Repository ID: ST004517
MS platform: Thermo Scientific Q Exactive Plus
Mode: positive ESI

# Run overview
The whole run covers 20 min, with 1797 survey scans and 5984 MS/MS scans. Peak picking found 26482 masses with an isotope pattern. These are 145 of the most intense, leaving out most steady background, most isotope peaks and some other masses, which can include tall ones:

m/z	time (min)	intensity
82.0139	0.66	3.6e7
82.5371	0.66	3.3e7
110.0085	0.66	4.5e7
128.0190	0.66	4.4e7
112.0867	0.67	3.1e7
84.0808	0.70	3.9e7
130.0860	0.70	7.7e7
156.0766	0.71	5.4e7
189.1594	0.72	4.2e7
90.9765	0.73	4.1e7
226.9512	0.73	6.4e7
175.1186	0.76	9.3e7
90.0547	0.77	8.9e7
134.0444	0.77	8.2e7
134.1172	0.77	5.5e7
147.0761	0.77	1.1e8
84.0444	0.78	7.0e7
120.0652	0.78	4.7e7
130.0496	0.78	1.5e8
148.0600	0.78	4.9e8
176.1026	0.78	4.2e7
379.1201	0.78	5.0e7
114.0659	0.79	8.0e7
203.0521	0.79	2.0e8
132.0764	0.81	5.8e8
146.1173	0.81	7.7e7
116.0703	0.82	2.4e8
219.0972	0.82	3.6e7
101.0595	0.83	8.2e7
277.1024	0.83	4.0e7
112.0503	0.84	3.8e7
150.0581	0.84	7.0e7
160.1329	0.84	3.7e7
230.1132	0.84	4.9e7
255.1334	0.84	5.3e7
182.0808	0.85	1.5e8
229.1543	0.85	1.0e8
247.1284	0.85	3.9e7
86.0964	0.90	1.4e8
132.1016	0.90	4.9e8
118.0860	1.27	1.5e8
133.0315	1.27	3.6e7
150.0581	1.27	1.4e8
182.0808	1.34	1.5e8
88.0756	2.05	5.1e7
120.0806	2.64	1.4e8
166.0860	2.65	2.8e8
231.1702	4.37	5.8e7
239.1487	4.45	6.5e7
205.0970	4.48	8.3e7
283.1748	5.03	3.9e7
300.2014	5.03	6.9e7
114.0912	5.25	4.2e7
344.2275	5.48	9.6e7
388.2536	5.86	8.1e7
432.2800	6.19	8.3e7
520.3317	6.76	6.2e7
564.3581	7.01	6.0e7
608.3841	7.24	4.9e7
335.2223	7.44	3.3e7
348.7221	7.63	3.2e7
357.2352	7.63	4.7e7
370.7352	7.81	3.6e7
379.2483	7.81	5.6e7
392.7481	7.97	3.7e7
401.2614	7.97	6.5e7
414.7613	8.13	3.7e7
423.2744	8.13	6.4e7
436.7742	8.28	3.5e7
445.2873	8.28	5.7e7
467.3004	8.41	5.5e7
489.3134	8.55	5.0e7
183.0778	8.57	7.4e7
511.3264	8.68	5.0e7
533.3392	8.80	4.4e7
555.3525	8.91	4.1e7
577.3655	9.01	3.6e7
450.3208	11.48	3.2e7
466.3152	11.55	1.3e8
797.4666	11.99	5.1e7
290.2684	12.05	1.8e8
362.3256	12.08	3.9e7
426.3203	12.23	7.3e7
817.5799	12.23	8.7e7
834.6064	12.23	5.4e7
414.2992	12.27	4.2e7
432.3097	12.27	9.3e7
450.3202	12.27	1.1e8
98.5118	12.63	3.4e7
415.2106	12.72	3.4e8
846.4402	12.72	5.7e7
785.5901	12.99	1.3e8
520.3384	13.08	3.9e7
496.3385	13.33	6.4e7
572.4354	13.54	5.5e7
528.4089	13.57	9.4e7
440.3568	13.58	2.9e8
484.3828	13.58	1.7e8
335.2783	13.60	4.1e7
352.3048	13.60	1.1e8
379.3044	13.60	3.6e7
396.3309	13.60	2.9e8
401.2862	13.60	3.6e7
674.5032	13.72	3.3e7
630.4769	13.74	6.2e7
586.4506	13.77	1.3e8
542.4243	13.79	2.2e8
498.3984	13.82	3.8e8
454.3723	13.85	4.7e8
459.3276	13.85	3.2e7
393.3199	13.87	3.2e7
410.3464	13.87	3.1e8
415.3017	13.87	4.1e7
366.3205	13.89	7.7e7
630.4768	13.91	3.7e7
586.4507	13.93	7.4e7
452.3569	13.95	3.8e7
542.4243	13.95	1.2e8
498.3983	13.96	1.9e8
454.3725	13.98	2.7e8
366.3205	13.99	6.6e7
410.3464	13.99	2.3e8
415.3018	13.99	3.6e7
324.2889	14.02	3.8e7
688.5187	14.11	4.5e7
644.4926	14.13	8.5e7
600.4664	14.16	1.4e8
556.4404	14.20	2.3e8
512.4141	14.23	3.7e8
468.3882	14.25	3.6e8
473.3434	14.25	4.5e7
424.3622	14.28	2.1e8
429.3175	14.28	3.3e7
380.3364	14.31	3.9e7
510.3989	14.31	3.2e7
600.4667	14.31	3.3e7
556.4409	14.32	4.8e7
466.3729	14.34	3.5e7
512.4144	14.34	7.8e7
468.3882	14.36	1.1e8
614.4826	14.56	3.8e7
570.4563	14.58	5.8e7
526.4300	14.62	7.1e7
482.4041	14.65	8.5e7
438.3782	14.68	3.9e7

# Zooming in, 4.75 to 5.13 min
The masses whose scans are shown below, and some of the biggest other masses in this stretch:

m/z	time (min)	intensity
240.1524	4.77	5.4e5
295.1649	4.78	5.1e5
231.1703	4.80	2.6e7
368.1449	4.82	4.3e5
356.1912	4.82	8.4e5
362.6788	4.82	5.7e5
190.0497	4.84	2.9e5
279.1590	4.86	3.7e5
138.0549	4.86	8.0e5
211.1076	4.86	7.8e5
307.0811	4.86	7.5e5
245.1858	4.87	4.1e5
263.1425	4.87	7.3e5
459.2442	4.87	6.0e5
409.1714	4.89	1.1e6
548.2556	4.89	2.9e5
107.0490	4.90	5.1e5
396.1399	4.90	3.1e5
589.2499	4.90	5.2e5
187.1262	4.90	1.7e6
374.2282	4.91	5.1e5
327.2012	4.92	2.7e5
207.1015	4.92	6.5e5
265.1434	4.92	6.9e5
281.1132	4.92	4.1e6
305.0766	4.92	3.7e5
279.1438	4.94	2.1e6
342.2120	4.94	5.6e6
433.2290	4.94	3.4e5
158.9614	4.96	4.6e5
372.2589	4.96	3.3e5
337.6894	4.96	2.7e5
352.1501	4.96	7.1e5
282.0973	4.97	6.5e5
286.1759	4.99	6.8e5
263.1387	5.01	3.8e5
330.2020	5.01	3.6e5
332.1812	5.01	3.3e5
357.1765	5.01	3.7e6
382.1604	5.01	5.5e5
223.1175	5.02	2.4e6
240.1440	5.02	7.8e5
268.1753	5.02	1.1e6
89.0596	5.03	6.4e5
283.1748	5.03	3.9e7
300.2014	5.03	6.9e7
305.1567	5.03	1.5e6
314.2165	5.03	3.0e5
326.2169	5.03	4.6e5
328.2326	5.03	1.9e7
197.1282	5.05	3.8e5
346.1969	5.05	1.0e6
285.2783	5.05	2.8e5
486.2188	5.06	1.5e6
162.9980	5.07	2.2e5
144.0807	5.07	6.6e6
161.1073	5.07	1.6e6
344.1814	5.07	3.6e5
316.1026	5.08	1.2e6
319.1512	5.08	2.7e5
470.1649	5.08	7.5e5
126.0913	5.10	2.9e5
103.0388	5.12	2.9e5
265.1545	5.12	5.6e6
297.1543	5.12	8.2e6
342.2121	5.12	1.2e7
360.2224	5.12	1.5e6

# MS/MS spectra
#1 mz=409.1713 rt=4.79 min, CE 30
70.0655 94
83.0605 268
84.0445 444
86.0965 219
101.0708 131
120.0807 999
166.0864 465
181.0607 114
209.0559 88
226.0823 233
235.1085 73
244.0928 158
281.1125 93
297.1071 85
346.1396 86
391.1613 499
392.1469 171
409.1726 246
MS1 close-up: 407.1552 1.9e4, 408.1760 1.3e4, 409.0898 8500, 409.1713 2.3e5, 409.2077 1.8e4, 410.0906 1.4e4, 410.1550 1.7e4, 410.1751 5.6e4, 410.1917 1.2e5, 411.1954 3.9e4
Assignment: Tentatively Gln-Asp-Phe, NC(=O)CCC(N)C(=O)NC(CC(=O)O)C(=O)NC(Cc1ccccc1)C(=O)O or a related isomer (C18H24N4O7, [M+H]+). Estimated probability 0.61. Class: Polypeptides.
Annotated peaks: 70.0655 C4H8N+ | 83.0605 C4H7N2+ | 84.0445 C4H6NO+ | 86.0965 C5H12N+ | 101.0708 C4H9N2O+ | 120.0807 C8H10N+ | 166.0864 C9H12NO2+ | 181.0607 C8H9N2O3+ | 209.0559 C9H9N2O4+ | 226.0823 C9H12N3O4+ | 235.1085 C12H15N2O3+ | 244.0928 C9H14N3O5+ | 281.1125 C13H17N2O5+ | 297.1071 C13H17N2O6+ | 346.1396 C17H20N3O5+ (CH5NO2 lost) | 391.1613 C18H23N4O6+ (H2O lost) | 409.1726 C18H25N4O7+ (precursor)

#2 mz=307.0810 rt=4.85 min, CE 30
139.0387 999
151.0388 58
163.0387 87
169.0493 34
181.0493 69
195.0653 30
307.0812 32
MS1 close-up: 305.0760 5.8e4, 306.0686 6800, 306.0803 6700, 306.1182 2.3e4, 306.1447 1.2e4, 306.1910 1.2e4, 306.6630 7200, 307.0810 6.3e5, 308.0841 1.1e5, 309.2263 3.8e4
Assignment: C15H14O7, seen as [M+H]+. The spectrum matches Epigallocatechin, Oc1cc(O)c2c(c1)OC(c1cc(O)c(O)c(O)c1)C(O)C2 (MSI level 2).
Annotated peaks: 139.0387 C7H7O3+ | 151.0388 C8H7O3+ | 163.0387 C9H7O3+ | 169.0493 C8H9O4+ | 181.0493 C9H9O4+ (piece *C1Oc2cc(O)cc(O)c2CC1O) | 195.0653 C10H11O4+ | 307.0812 C15H15O7+ (precursor)

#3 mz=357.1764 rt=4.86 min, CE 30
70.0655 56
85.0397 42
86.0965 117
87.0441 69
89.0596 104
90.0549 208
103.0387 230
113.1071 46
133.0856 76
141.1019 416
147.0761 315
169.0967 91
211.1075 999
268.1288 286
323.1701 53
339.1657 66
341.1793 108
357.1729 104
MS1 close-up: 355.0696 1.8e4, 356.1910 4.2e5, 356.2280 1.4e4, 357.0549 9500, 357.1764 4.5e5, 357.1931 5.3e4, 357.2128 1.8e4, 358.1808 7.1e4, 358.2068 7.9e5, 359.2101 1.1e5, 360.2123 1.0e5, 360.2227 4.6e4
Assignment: C15H25N4O6+; most likely C15H24N4O6 as [M+H]+. No structure assigned. Estimated probability 0.97.
Annotated peaks: 70.0655 C4H8N+ | 85.0397 C3H5N2O+ | 86.0965 C5H12N+ | 87.0441 C4H7O2+ | 89.0596 C4H9O2+ | 90.0549 C3H8NO2+ | 103.0387 C4H7O3+ | 113.1071 C6H13N2+ | 141.1019 C7H13N2O+ | 147.0761 C5H11N2O3+ | 169.0967 C8H13N2O2+ | 211.1075 C10H15N2O3+ | 268.1288 C12H18N3O4+ (C3H7NO2 lost) | 339.1657 C15H23N4O5+ (H2O lost) | 357.1729 C15H25N4O6+ (precursor)

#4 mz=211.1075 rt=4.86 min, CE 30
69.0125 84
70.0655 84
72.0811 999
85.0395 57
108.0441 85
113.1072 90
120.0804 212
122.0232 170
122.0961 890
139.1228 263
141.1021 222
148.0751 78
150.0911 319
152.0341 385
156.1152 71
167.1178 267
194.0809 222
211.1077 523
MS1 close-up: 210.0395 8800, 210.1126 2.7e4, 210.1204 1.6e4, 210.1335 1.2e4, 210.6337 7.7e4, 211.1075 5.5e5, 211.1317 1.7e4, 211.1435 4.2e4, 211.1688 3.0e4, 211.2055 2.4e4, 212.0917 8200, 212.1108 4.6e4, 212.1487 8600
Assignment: The ion is C10H15N2O3+. Estimated probability 0.99.
Annotated peaks: 70.0655 C4H8N+ | 72.0811 C4H10N+ | 85.0395 C3H5N2O+ | 108.0441 C6H6NO+ | 113.1072 C6H13N2+ (C4H2O3 lost) | 120.0804 C8H10N+ (C2H5NO3 lost) | 122.0232 C6H4NO2+ (C4H11NO lost) | 122.0961 C8H12N+ (C2H3NO3 lost) | 139.1228 C8H15N2+ (C2O3 lost) | 141.1021 C7H13N2O+ (C3H2O2 lost) | 148.0751 C9H10NO+ (CH5NO2 lost) | 150.0911 C9H12NO+ (CH3NO2 lost) | 152.0341 C7H6NO3+ (C3H9N lost) | 167.1178 C9H15N2O+ (CO2 lost) | 194.0809 C10H12NO3+ (NH3 lost) | 211.1077 C10H15N2O3+ (precursor)

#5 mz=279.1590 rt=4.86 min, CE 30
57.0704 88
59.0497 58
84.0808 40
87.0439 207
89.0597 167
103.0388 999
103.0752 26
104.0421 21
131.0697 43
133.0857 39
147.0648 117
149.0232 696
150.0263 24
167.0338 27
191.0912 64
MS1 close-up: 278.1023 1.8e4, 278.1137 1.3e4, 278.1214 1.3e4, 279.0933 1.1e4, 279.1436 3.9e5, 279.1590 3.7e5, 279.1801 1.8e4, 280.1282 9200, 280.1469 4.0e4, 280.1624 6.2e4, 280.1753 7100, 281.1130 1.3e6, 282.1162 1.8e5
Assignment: C16H23O4+; most likely C16H22O4 as [M+H]+. No structure assigned. Estimated probability 0.93.
Annotated peaks: 57.0704 C4H9+ | 59.0497 C3H7O+ | 87.0439 C4H7O2+ | 103.0388 C4H7O3+ | 131.0697 C6H11O3+ | 147.0648 C6H11O4+ | 149.0232 C8H5O3+
Ranked candidates for C16H22O4 [M+H]+: Diisobutyl phthalate, CC(C)COC(=O)c1ccccc1C(=O)OCC(C)C: 0.24 | Dibutyl phthalate, CCCCOC(=O)c1ccccc1C(=O)OCCCC: 0.20 | di-sec-butyl phthalate, CCC(C)OC(=O)c1ccccc1C(=O)OC(C)CC: 0.04 | Octyl hydrogen phthalate, CCCCCCCCOC(=O)c1ccccc1C(=O)O: 0.04 | none of these: 0.48

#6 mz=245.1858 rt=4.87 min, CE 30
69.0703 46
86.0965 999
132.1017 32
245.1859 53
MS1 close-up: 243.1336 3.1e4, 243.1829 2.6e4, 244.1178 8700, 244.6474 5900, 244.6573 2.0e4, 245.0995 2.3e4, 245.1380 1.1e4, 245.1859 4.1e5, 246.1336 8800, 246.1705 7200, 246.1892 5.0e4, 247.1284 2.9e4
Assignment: C12H25N2O3+; most likely C12H24N2O3 as [M+H]+. No structure assigned. Estimated probability 1.00.
Annotated peaks: 69.0703 C5H9+ | 86.0965 C5H12N+ | 245.1859 C12H25N2O3+ (precursor)
Ranked candidates for C12H24N2O3 [M+H]+: Isoleucylisoleucine, CCC(C)C(N)C(=O)NC(C(=O)O)C(C)CC: 0.06 | Leucylleucine, CC(C)CC(N)C(=O)NC(CC(C)C)C(=O)O: 0.05 | H-Leu-Ile-OH, CCC(C)C(NC(=O)C(N)CC(C)C)C(=O)O: 0.05 | H-Ile-Leu-OH, CCC(C)C(N)C(=O)NC(CC(C)C)C(=O)O: 0.04 | none of these: 0.80

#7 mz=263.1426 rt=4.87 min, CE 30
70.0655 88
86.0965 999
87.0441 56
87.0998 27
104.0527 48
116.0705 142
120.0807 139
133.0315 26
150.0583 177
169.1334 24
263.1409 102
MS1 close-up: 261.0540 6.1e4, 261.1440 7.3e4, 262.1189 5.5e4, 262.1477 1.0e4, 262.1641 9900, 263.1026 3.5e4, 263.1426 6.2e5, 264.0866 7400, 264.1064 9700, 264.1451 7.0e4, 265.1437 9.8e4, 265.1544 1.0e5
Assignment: [M+H]+ of Leu-met (C11H22N2O3S); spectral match. CSCCC(NC(=O)C(N)CC(C)C)C(=O)O Ambiguous: H-Ile-Met-OH (CCC(C)C(N)C(=O)NC(CCSC)C(=O)O) fits too.
Annotated peaks: 70.0655 C4H8N+ | 86.0965 C5H12N+ | 104.0527 C4H10NS+ | 116.0705 C5H10NO2+ | 120.0807 C8H10N+ | 133.0315 C5H9O2S+ | 150.0583 C5H12NO2S+ | 169.1334 C9H17N2O+ (C2H6O2S lost) | 263.1409 C11H23N2O3S+ (precursor)

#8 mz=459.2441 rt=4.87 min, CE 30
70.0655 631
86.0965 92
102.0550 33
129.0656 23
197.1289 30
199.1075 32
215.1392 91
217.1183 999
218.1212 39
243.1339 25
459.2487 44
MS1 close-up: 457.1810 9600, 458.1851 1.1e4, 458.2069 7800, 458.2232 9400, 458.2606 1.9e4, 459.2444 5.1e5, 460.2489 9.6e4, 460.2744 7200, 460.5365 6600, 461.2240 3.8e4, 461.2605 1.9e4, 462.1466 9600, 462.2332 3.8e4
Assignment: The ion is C20H35N4O8+. Estimated probability 0.99.
Annotated peaks: 70.0655 C4H8N+ | 86.0965 C5H12N+ | 215.1392 C10H19N2O3+ | 217.1183 C9H17N2O4+ | 459.2487 C20H35N4O8+ (precursor)

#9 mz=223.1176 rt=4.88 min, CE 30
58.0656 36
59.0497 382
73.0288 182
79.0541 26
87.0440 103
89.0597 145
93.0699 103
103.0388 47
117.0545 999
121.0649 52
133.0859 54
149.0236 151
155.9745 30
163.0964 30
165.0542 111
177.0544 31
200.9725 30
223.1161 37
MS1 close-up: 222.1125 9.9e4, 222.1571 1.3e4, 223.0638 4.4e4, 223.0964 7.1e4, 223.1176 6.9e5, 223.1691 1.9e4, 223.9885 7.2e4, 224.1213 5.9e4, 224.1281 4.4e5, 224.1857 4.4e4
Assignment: C9H19O6+; most likely C9H18O6 as [M+H]+. No structure assigned. Estimated probability 1.00.
Annotated peaks: 59.0497 C3H7O+ | 73.0288 C3H5O2+ | 87.0440 C4H7O2+ | 89.0597 C4H9O2+ | 93.0699 C7H9+ | 103.0388 C4H7O3+ | 117.0545 C5H9O3+ | 121.0649 C8H9O+ | 223.1161 C9H19O6+ (precursor)
Ranked candidates for C9H18O6 [M+H]+: methyl 2-[2-[2-(2-hydroxyethoxy)ethoxy]ethoxy]acetate, COC(=O)COCCOCCOCCO: 0.09 | 2-[2-(2-hydroxyethoxy)ethoxy]ethyl 2-methoxyacetate, COCC(=O)OCCOCCOCCO: 0.04 | none of these: 0.87

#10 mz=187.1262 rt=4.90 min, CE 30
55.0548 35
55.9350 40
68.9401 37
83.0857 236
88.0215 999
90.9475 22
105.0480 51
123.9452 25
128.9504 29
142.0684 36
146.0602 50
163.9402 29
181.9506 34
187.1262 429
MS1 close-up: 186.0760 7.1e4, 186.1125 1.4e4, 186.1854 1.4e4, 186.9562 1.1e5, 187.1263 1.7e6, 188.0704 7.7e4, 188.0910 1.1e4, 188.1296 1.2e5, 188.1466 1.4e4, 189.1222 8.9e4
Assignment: Tentatively 3-cyclohexyl-1,1-dimethylthiourea, CN(C)C(=S)NC1CCCCC1 or a related isomer (C9H18N2S, [M+H]+). Estimated probability 0.52.
Annotated peaks: 83.0857 C6H11+ | 88.0215 C3H6NS+ (C6H13N lost) | 105.0480 C3H9N2S+ (C6H10 lost) | 187.1262 C9H19N2S+ (precursor)
Ranked candidates for C9H18N2S [M+H]+: 3-cyclohexyl-1,1-dimethylthiourea, CN(C)C(=S)NC1CCCCC1: 0.47 | none of these: 0.53

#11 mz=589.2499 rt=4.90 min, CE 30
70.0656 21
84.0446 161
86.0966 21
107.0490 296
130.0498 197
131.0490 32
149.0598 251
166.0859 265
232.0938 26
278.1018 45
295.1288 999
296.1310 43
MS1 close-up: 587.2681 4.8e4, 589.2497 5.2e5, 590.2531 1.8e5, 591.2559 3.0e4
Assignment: The ion is C28H37N4O10+. Estimated probability 0.95.
Annotated peaks: 84.0446 C4H6NO+ | 107.0490 C7H7O+ | 130.0498 C5H8NO3+ | 149.0598 C9H9O2+ | 166.0859 C9H12NO2+ | 278.1018 C14H16NO5+ | 295.1288 C14H19N2O5+

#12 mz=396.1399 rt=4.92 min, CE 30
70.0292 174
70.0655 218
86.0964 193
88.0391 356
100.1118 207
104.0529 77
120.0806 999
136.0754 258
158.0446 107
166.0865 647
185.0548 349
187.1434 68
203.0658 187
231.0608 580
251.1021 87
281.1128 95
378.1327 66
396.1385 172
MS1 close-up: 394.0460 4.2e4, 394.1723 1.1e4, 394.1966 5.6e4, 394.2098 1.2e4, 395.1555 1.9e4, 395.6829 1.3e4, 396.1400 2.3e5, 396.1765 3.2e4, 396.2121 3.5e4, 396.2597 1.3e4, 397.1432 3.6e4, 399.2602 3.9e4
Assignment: C17H22N3O8+; most likely C17H21N3O8 as [M+H]+. No structure assigned. Estimated probability 0.95.
Annotated peaks: 70.0292 C3H4NO+ | 70.0655 C4H8N+ | 86.0964 C5H12N+ | 88.0391 C3H6NO2+ | 100.1118 C6H14N+ | 120.0806 C8H10N+ | 136.0754 C8H10NO+ | 158.0446 C6H8NO4+ | 166.0865 C9H12NO2+ | 185.0548 C7H9N2O4+ | 203.0658 C7H11N2O5+ | 231.0608 C8H11N2O6+ | 251.1021 C12H15N2O4+ | 281.1128 C13H17N2O5+ | 396.1385 C17H22N3O8+ (precursor)
Ranked candidates for C17H21N3O8 [M+H]+: NC(CC(=O)NC(CC(=O)O)C(=O)NC(Cc1ccccc1)C(=O)O)C(=O)O: 0.20 | Asp-Asp-Phe, NC(CC(=O)O)C(=O)NC(CC(=O)O)C(=O)NC(Cc1ccccc1)C(=O)O: 0.16 | none of these: 0.64

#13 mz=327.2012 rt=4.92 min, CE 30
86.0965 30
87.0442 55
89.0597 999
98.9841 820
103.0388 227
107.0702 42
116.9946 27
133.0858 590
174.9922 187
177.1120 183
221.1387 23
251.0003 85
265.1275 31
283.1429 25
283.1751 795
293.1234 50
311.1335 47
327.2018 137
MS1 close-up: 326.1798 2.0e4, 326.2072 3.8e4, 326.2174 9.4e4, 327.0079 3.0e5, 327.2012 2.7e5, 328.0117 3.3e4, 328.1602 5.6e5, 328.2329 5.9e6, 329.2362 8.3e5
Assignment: C14H30O8, seen as [M+H]+; assigned to heptaethylene glycol, OCCOCCOCCOCCOCCOCCOCCO. Estimated probability 0.91.
Annotated peaks: 87.0442 C4H7O2+ | 89.0597 C4H9O2+ (piece *CCOCCO) | 103.0388 C4H7O3+ | 107.0702 C4H11O3+ (piece *OCCOCCO) | 177.1120 C8H17O4+ (piece *CCOCCOCCOCCO) | 283.1751 C12H27O7+ (C2H4O lost) | 327.2018 C14H31O8+ (precursor)
Ranked candidates for C14H30O8 [M+H]+: heptaethylene glycol, OCCOCCOCCOCCOCCOCCOCCO: 0.91 | none of these: 0.09

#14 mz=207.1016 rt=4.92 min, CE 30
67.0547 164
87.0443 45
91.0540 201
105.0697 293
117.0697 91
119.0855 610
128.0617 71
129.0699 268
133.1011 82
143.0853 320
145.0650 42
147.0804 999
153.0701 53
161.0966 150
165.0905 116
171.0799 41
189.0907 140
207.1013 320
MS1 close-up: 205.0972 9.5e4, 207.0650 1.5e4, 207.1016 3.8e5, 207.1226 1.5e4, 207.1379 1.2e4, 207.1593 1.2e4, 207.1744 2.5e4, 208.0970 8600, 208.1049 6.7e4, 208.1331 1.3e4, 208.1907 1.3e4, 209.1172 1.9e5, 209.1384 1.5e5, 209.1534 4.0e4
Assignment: The ion is C12H15O3+. Estimated probability 1.00.
Annotated peaks: 67.0547 C5H7+ | 87.0443 C4H7O2+ | 91.0540 C7H7+ | 105.0697 C8H9+ | 117.0697 C9H9+ (C3H6O3 lost) | 119.0855 C9H11+ (C3H4O3 lost) | 129.0699 C10H9+ (C2H6O3 lost) | 143.0853 C11H11+ (CH2O2 + H2O lost) | 145.0650 C10H9O+ (C2H6O2 lost) | 147.0804 C10H11O+ (C2H4O2 lost) | 153.0701 C12H9+ (3 H2O lost) | 161.0966 C11H13O+ (CH2O2 lost) | 165.0905 C10H13O2+ (C2H2O lost) | 171.0799 C12H11O+ (2 H2O lost) | 189.0907 C12H13O2+ (H2O lost) | 207.1013 C12H15O3+ (precursor)

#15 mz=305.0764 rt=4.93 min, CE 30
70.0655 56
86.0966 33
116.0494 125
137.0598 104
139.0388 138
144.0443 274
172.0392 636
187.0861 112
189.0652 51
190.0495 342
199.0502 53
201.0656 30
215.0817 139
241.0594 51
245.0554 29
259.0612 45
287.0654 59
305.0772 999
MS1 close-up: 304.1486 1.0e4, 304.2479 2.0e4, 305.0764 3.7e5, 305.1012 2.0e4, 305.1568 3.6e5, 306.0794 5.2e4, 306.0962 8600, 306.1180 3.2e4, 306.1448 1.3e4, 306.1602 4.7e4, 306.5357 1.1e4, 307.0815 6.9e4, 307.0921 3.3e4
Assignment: C14H13N2O6+; most likely C14H12N2O6 as [M+H]+. No structure assigned. Estimated probability 0.97.
Annotated peaks: 70.0655 C4H8N+ | 116.0494 C8H6N+ | 137.0598 C8H9O2+ | 139.0388 C7H7O3+ | 144.0443 C9H6NO+ | 172.0392 C10H6NO2+ | 187.0861 C11H11N2O+ | 189.0652 C10H9N2O2+ | 190.0495 C10H8NO3+ | 199.0502 C11H7N2O2+ | 201.0656 C11H9N2O2+ | 215.0817 C12H11N2O2+ (C2H2O4 lost) | 241.0594 C13H9N2O3+ (CH2O2 + H2O lost) | 245.0554 C12H9N2O4+ (C2H4O2 lost) | 287.0654 C14H11N2O5+ (H2O lost) | 305.0772 C14H13N2O6+ (precursor)
Ranked candidates for C14H12N2O6 [M+H]+: 2-(2-oxo-1,2-dihydroquinoline-4-carboxamido)succinic acid, O=C(O)CC(NC(=O)c1cc(O)nc2ccccc12)C(=O)O: 0.17 | none of these: 0.83

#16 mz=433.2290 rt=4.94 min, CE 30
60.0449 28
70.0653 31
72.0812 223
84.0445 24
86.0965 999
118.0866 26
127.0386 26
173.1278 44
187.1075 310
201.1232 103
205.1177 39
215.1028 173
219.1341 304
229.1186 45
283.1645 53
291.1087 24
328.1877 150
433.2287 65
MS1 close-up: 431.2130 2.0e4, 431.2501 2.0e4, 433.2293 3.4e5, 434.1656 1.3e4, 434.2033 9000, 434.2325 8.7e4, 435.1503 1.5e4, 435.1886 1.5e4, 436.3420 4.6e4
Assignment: C18H33N4O8+; most likely C18H32N4O8 as [M+H]+. No structure assigned. Estimated probability 0.98.
Annotated peaks: 72.0812 C4H10N+ | 86.0965 C5H12N+ | 173.1278 C8H17N2O2+ | 187.1075 C8H15N2O3+ | 201.1232 C9H17N2O3+ | 215.1028 C9H15N2O4+ | 219.1341 C9H19N2O4+ | 229.1186 C10H17N2O4+ | 283.1645 C14H23N2O4+ | 433.2287 C18H33N4O8+ (precursor)
Ranked candidates for C18H32N4O8 [M+H]+: CCC(C)C(NC(=O)C(NC(=O)C(N)CC(=O)O)C(C)C)C(=O)NC(CO)C(=O)O (in silico): 0.06 | CC(C)CC(NC(=O)C(NC(=O)C(N)CC(=O)O)C(C)C)C(=O)NC(CO)C(=O)O (in silico): 0.04 | none of these: 0.90

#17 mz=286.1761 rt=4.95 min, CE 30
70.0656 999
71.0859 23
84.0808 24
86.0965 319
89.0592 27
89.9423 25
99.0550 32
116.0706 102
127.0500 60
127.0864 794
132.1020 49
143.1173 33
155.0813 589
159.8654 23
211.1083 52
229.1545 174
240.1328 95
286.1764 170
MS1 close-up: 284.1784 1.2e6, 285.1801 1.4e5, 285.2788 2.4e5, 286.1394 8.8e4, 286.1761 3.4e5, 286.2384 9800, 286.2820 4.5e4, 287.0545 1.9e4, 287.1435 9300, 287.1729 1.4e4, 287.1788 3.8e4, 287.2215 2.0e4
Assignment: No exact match. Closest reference: diprotin A, CCC(C)C(N)C(=O)N1CCCC1C(=O)NC(C(=O)O)C(C)CC ([M+H]+ 342.2387), shifted by -56.0626 (-C4H8). Ion C13H24N3O4+, neutral C13H23N3O4. Treat the relationship as a lead only.
Annotated peaks: 70.0656 C4H8N+ | 84.0808 C5H10N+ | 86.0965 C5H12N+ | 116.0706 C5H10NO2+ | 127.0864 C6H11N2O+ | 132.1020 C6H14NO2+ | 155.0813 C7H11N2O2+ | 229.1545 C11H21N2O3+ (C2H3NO lost) | 286.1764 C13H24N3O4+ (precursor)

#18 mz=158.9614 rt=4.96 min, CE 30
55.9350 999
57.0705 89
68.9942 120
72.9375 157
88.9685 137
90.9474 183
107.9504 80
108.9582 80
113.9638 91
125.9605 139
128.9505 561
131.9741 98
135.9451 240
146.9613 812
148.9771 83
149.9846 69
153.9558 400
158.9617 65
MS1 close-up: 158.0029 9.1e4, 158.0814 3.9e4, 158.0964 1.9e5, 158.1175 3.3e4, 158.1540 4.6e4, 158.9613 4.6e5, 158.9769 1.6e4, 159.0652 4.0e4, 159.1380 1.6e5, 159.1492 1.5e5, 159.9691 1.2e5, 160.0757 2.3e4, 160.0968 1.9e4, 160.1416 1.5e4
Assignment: Reads as salt cluster ion. Estimated probability 0.80.

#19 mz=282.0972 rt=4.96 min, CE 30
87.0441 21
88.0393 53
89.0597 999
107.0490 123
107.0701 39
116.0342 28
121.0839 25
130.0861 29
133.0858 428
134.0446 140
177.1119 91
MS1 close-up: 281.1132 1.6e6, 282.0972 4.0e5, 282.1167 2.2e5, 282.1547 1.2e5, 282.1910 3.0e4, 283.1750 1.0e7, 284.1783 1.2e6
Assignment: C13H16NO6+; most likely C13H15NO6 as [M+H]+. No structure assigned. Estimated probability 0.90. Class: Carboxylic acids and derivatives. The spectrum may be mixed.
Annotated peaks: 88.0393 C3H6NO2+ | 89.0597 C4H9O2+ | 107.0490 C7H7O+ | 134.0446 C4H8NO4+
Ranked candidates for C13H15NO6 [M+H]+: O=C(O)CCC(=O)NC(Cc1ccc(O)cc1)C(=O)O: 0.28 | none of these: 0.72

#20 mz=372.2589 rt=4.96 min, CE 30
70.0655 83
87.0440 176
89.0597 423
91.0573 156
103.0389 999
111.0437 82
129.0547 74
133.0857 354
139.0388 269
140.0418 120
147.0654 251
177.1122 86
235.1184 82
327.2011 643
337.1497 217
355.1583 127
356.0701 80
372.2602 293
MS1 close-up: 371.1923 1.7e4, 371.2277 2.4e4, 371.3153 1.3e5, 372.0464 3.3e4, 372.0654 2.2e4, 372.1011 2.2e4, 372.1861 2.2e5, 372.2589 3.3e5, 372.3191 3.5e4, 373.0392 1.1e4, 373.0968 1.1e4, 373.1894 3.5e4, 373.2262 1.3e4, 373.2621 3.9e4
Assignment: Ion formula probably C16H38NO8+. Estimated probability 0.51. The spectrum may be mixed.
Annotated peaks: 87.0440 C4H7O2+ | 89.0597 C4H9O2+ | 103.0389 C4H7O3+ | 111.0437 C6H7O2+ | 129.0547 C6H9O3+ | 139.0388 C7H7O3+ | 147.0654 C6H11O4+ | 177.1122 C8H17O4+ | 327.2011 C14H31O8+ (C2H7N lost) | 372.2602 C16H38NO8+ (precursor)

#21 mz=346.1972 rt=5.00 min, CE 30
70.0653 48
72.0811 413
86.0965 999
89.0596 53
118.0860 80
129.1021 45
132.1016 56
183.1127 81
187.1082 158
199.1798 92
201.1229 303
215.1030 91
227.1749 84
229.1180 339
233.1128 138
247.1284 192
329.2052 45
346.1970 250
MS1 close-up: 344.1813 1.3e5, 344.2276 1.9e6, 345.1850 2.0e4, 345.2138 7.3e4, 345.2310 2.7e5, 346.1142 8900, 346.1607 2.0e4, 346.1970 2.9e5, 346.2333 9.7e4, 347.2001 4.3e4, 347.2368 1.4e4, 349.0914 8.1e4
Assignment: C15H28N3O6+; most likely C15H27N3O6 as [M+H]+. No structure assigned. Estimated probability 0.98.
Annotated peaks: 70.0653 C4H8N+ | 72.0811 C4H10N+ | 86.0965 C5H12N+ | 89.0596 C4H9O2+ | 118.0860 C5H12NO2+ | 129.1021 C6H13N2O+ | 132.1016 C6H14NO2+ | 183.1127 C9H15N2O2+ | 187.1082 C8H15N2O3+ | 199.1798 C11H23N2O+ | 201.1229 C9H17N2O3+ | 215.1030 C9H15N2O4+ | 227.1749 C12H23N2O2+ | 229.1180 C10H17N2O4+ | 233.1128 C9H17N2O5+ | 247.1284 C10H19N2O5+ (C5H9NO lost) | 346.1970 C15H28N3O6+ (precursor)
Ranked candidates for C15H27N3O6 [M+H]+: Ile-Asp-Val, CCC(C)C(N)C(=O)NC(CC(=O)O)C(=O)NC(C(=O)O)C(C)C: 0.48 | Leu-Asp-Val, CC(C)CC(N)C(=O)NC(CC(=O)O)C(=O)NC(C(=O)O)C(C)C: 0.17 | none of these: 0.35

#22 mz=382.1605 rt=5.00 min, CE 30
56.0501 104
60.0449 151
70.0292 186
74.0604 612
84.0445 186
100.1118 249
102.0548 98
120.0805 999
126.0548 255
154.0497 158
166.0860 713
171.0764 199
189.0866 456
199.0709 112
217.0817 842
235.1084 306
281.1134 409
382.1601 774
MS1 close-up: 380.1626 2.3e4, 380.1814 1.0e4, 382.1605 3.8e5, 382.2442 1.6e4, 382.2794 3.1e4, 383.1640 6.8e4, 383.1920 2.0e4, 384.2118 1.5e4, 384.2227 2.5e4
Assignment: C17H24N3O7+; most likely C17H23N3O7 as [M+H]+. No structure assigned. Estimated probability 0.96.
Annotated peaks: 56.0501 C3H6N+ | 60.0449 C2H6NO+ | 70.0292 C3H4NO+ | 74.0604 C3H8NO+ | 84.0445 C4H6NO+ | 100.1118 C6H14N+ | 102.0548 C4H8NO2+ | 120.0805 C8H10N+ | 126.0548 C6H8NO2+ | 154.0497 C7H8NO3+ | 166.0860 C9H12NO2+ | 171.0764 C7H11N2O3+ | 189.0866 C7H13N2O4+ | 199.0709 C8H11N2O4+ | 217.0817 C8H13N2O5+ | 235.1084 C12H15N2O3+ | 281.1134 C13H17N2O5+ | 382.1601 C17H24N3O7+ (precursor)
Ranked candidates for C17H23N3O7 [M+H]+: Thr-Asp-Phe, CC(O)C(N)C(=O)NC(CC(=O)O)C(=O)NC(Cc1ccccc1)C(=O)O: 0.11 | Asp-Thr-Phe, CC(O)C(NC(=O)C(N)CC(=O)O)C(=O)NC(Cc1ccccc1)C(=O)O: 0.07 | Glu-Ser-Phe, NC(CCC(=O)O)C(=O)NC(CO)C(=O)NC(Cc1ccccc1)C(=O)O: 0.03 | none of these: 0.79

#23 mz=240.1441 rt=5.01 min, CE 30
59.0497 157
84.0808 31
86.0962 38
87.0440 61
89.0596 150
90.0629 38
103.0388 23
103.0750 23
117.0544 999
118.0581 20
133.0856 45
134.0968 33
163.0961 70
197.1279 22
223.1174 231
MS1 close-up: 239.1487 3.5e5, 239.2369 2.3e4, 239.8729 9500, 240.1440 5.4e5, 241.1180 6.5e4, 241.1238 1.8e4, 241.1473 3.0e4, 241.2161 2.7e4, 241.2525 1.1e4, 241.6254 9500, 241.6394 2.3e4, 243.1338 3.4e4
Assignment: Elutes with scan 9, and together they fit one molecule, C9H18O6, as [M+H]+ there and [M+NH4]+ here. That would make the ion C9H22NO6+.
Annotated peaks: 59.0497 C3H7O+ | 87.0440 C4H7O2+ | 89.0596 C4H9O2+ | 117.0544 C5H9O3+ | 163.0961 C7H15O4+ (C2H7NO2 lost) | 223.1174 C9H19O6+ (NH3 lost)

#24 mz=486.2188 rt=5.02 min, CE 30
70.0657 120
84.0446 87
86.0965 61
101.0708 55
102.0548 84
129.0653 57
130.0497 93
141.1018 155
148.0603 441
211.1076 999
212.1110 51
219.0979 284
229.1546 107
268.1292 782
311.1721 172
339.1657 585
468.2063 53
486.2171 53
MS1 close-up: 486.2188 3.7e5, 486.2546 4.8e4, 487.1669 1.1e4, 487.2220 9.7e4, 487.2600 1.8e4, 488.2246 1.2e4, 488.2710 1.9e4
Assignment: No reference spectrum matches. Tentative formulas, best first: C20H32N5O9+, score 0.37. By mass alone: 130.0497 C5H8NO3+, 129.0653 C5H9N2O2+, 102.0548 C4H8NO2+, 101.0708 C4H9N2O+, 86.0965 C5H12N+, 84.0446 C4H6NO+, 70.0657 C4H8N+.

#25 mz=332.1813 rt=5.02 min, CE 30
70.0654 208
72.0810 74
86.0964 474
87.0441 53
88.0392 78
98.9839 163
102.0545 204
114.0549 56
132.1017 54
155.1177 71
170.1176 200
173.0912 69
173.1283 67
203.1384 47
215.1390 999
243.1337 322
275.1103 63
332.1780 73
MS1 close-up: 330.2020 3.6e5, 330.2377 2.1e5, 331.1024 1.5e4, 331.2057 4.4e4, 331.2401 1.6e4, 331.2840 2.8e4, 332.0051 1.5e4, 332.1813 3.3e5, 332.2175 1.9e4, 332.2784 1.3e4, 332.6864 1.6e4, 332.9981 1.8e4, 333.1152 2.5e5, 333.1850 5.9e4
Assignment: C14H26N3O6+; most likely C14H25N3O6 as [M+H]+. No structure assigned. Estimated probability 0.93.
Annotated peaks: 70.0654 C4H8N+ | 72.0810 C4H10N+ | 86.0964 C5H12N+ | 87.0441 C4H7O2+ | 88.0392 C3H6NO2+ | 102.0545 C4H8NO2+ | 114.0549 C5H8NO2+ | 132.1017 C6H14NO2+ | 155.1177 C8H15N2O+ | 170.1176 C9H16NO2+ | 173.0912 C7H13N2O3+ | 173.1283 C8H17N2O2+ | 203.1384 C9H19N2O3+ | 215.1390 C10H19N2O3+ | 243.1337 C11H19N2O4+ (C3H7NO2 lost) | 332.1780 C14H26N3O6+ (precursor)

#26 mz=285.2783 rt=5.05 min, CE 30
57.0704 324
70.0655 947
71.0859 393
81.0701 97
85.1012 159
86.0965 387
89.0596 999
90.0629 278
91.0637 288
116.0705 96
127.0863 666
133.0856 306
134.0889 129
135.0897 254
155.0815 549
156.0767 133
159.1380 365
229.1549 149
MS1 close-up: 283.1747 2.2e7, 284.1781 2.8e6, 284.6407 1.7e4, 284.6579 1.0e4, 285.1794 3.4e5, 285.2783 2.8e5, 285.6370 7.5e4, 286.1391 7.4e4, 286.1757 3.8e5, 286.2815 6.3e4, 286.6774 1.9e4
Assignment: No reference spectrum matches. No formula scored well. By mass alone: 159.1380 C9H19O2+, 89.0596 C4H9O2+, 85.1012 C6H13+, 81.0701 C6H9+, 71.0859 C5H11+, 70.0655 C4H8N+, 57.0704 C4H9+. Commonly read as 89.0596 (polyethylene glycol unit), 70.0655 (proline immonium), though other structures fit. The spectrum may be mixed.

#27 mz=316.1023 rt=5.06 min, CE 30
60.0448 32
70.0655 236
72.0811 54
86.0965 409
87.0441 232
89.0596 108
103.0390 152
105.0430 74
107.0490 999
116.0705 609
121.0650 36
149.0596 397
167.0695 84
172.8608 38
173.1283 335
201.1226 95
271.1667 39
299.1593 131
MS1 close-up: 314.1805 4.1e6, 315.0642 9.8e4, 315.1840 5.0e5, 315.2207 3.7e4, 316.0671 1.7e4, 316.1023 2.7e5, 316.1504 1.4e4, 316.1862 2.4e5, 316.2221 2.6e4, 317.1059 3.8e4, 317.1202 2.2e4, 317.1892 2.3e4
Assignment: Ion formula probably C13H18NO8+. Estimated probability 0.65. The spectrum may be mixed.
Annotated peaks: 70.0655 C4H8N+ | 72.0811 C4H10N+ | 86.0965 C5H12N+ | 87.0441 C4H7O2+ | 89.0596 C4H9O2+ | 103.0390 C4H7O3+ | 107.0490 C7H7O+ | 116.0705 C5H10NO2+ | 149.0596 C9H9O2+ | 167.0695 C9H11O3+

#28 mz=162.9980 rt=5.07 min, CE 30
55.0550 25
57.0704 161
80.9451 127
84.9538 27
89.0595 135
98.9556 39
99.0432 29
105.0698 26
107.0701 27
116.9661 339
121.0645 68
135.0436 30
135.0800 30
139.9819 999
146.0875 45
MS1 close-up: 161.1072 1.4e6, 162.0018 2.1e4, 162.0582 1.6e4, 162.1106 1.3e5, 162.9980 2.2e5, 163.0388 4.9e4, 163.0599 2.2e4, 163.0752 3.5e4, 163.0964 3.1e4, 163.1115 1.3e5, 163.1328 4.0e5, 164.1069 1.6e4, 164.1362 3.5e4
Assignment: Reads as inorganic or metal-containing ion. Estimated probability 0.80. The spectrum may be mixed.

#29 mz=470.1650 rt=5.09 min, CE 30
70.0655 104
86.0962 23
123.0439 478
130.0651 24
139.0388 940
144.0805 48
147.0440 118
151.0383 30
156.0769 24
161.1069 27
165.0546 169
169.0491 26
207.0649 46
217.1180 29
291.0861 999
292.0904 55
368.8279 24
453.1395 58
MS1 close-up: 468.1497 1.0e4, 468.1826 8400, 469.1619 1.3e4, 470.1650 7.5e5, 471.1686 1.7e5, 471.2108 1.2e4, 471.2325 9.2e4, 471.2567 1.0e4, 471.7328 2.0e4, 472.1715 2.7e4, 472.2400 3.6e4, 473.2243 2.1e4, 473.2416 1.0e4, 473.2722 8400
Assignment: Tentatively Catechin 7-O-glucopyranoside, OCC1OC(Oc2cc(O)c3c(c2)OC(c2ccc(O)c(O)c2)C(O)C3)C(O)C(O)C1O or a related isomer (C21H24O11, [M+NH4]+). Estimated probability 0.53.
Annotated peaks: 123.0439 C7H7O2+ | 139.0388 C7H7O3+ | 147.0440 C9H7O2+ | 165.0546 C9H9O3+ | 207.0649 C11H11O4+ | 291.0861 C15H15O6+ | 453.1395 C21H25O11+ (NH3 lost)
Ranked candidates for C21H24O11 [M+NH4]+: Catechin 7-O-glucopyranoside, OCC1OC(Oc2cc(O)c3c(c2)OC(c2ccc(O)c(O)c2)C(O)C3)C(O)C(O)C1O: 0.22 | Catechin 3-O-glucose, OCC1OC(OC2Cc3c(O)cc(O)cc3OC2c2ccc(O)c(O)c2)C(O)C(O)C1O: 0.11 | Catechin-5-O-glucoside, OCC1OC(Oc2cc(O)cc3c2CC(O)C(c2ccc(O)c(O)c2)O3)C(O)C(O)C1O: 0.10 | Catechin 3'-glucoside, OCC1OC(Oc2cc(C3Oc4cc(O)cc(O)c4CC3O)ccc2O)C(O)C(O)C1O: 0.04 | Catechin 4'-O-glucopyranoside, OCC1OC(Oc2ccc(C3Oc4cc(O)cc(O)c4CC3O)cc2O)C(O)C(O)C1O: 0.04 | none of these: 0.49

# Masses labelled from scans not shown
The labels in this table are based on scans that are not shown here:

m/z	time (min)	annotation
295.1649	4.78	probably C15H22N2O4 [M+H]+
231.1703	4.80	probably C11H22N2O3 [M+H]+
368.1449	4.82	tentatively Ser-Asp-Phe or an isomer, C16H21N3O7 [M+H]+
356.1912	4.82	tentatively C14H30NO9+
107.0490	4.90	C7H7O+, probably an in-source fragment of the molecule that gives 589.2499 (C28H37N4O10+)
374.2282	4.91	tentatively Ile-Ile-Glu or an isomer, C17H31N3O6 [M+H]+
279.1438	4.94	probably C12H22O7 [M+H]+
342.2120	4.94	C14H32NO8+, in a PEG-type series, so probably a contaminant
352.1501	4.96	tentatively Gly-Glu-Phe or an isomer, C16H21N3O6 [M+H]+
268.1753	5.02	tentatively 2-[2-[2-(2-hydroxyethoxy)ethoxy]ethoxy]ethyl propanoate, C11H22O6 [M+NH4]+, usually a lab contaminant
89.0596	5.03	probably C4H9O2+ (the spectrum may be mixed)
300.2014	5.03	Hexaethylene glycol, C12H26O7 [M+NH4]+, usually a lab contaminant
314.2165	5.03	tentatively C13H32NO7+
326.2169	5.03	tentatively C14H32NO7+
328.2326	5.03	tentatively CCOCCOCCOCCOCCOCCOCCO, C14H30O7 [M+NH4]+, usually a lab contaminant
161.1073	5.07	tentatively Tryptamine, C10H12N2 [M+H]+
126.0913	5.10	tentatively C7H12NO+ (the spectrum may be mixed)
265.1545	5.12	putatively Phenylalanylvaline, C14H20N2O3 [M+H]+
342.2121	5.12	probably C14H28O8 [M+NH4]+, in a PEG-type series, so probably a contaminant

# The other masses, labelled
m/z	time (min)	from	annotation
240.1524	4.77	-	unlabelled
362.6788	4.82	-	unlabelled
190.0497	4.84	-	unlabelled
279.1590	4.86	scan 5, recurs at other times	probably C16H22O4 [M+H]+ (perhaps background, or a peak's tail)
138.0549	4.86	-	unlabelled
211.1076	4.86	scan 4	C10H15N2O3+
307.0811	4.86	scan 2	putatively Epigallocatechin, C15H14O7 [M+H]+
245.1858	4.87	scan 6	probably C12H24N2O3 [M+H]+
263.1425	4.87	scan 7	putatively Leu-met or an isomer, C11H22N2O3S [M+H]+
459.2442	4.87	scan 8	C20H35N4O8+
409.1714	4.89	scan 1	tentatively Gln-Asp-Phe or an isomer, C18H24N4O7 [M+H]+
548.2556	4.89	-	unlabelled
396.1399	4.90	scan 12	probably C17H21N3O8 [M+H]+
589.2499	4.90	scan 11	C28H37N4O10+
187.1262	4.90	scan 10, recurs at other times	tentatively 3-cyclohexyl-1,1-dimethylthiourea or an isomer, C9H18N2S [M+H]+ (perhaps background, or a peak's tail)
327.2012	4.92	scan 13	heptaethylene glycol, C14H30O8 [M+H]+, usually a lab contaminant
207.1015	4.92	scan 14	C12H15O3+
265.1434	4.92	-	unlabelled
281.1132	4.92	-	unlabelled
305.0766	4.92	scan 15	probably C14H12N2O6 [M+H]+
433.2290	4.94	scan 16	probably C18H32N4O8 [M+H]+
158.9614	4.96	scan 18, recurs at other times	probably a salt cluster ion (perhaps background, or a peak's tail)
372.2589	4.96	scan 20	tentatively C16H38NO8+ (the spectrum may be mixed)
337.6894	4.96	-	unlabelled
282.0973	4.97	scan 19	probably C13H15NO6 [M+H]+ (the spectrum may be mixed)
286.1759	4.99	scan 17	probably C13H23N3O4 [M+H]+
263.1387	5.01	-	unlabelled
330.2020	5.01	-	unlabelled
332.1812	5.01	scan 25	probably C14H25N3O6 [M+H]+
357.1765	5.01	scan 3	probably C15H24N4O6 [M+H]+
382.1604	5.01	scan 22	probably C17H23N3O7 [M+H]+
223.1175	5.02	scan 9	probably C9H18O6 [M+H]+
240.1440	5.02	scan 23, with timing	probably [M+NH4]+ of the molecule that gives 223.1175 (C9H18O6)
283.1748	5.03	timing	probably [M+H]+ of the molecule that gives 300.2014 (Hexaethylene glycol), usually a lab contaminant
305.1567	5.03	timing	probably [M+Na]+ of the molecule that gives 300.2014 (Hexaethylene glycol), usually a lab contaminant
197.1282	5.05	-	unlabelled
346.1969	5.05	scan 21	probably C15H27N3O6 [M+H]+
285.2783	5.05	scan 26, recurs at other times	unlabelled (perhaps background, or a peak's tail)
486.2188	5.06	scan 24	unlabelled
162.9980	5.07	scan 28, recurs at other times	probably an inorganic or metal-containing ion (perhaps background, or a peak's tail)
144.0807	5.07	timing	probably [M+H-NH3]+ of the molecule that gives 161.1073 (tentatively Tryptamine)
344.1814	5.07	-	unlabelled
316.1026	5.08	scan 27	tentatively C13H18NO8+ (the spectrum may be mixed)
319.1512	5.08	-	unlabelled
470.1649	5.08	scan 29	tentatively Catechin 7-O-glucopyranoside or an isomer, C21H24O11 [M+NH4]+
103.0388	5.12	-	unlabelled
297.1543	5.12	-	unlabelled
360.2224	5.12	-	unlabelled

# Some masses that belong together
- At 5.02 min, 2 masses probably come from one molecule, C9H18O6: 223.1175 [M+H]+ and 240.1440 [M+NH4]+.
- At 5.03 min, 3 masses probably come from one molecule, Hexaethylene glycol (C12H26O7), usually a lab contaminant: 300.2014 [M+NH4]+, 283.1748 [M+H]+ and 305.1567 [M+Na]+.
- At 5.07 min, 2 masses probably come from one molecule, tentatively Tryptamine (C10H12N2): 161.1073 [M+H]+ and 144.0807 [M+H-NH3]+.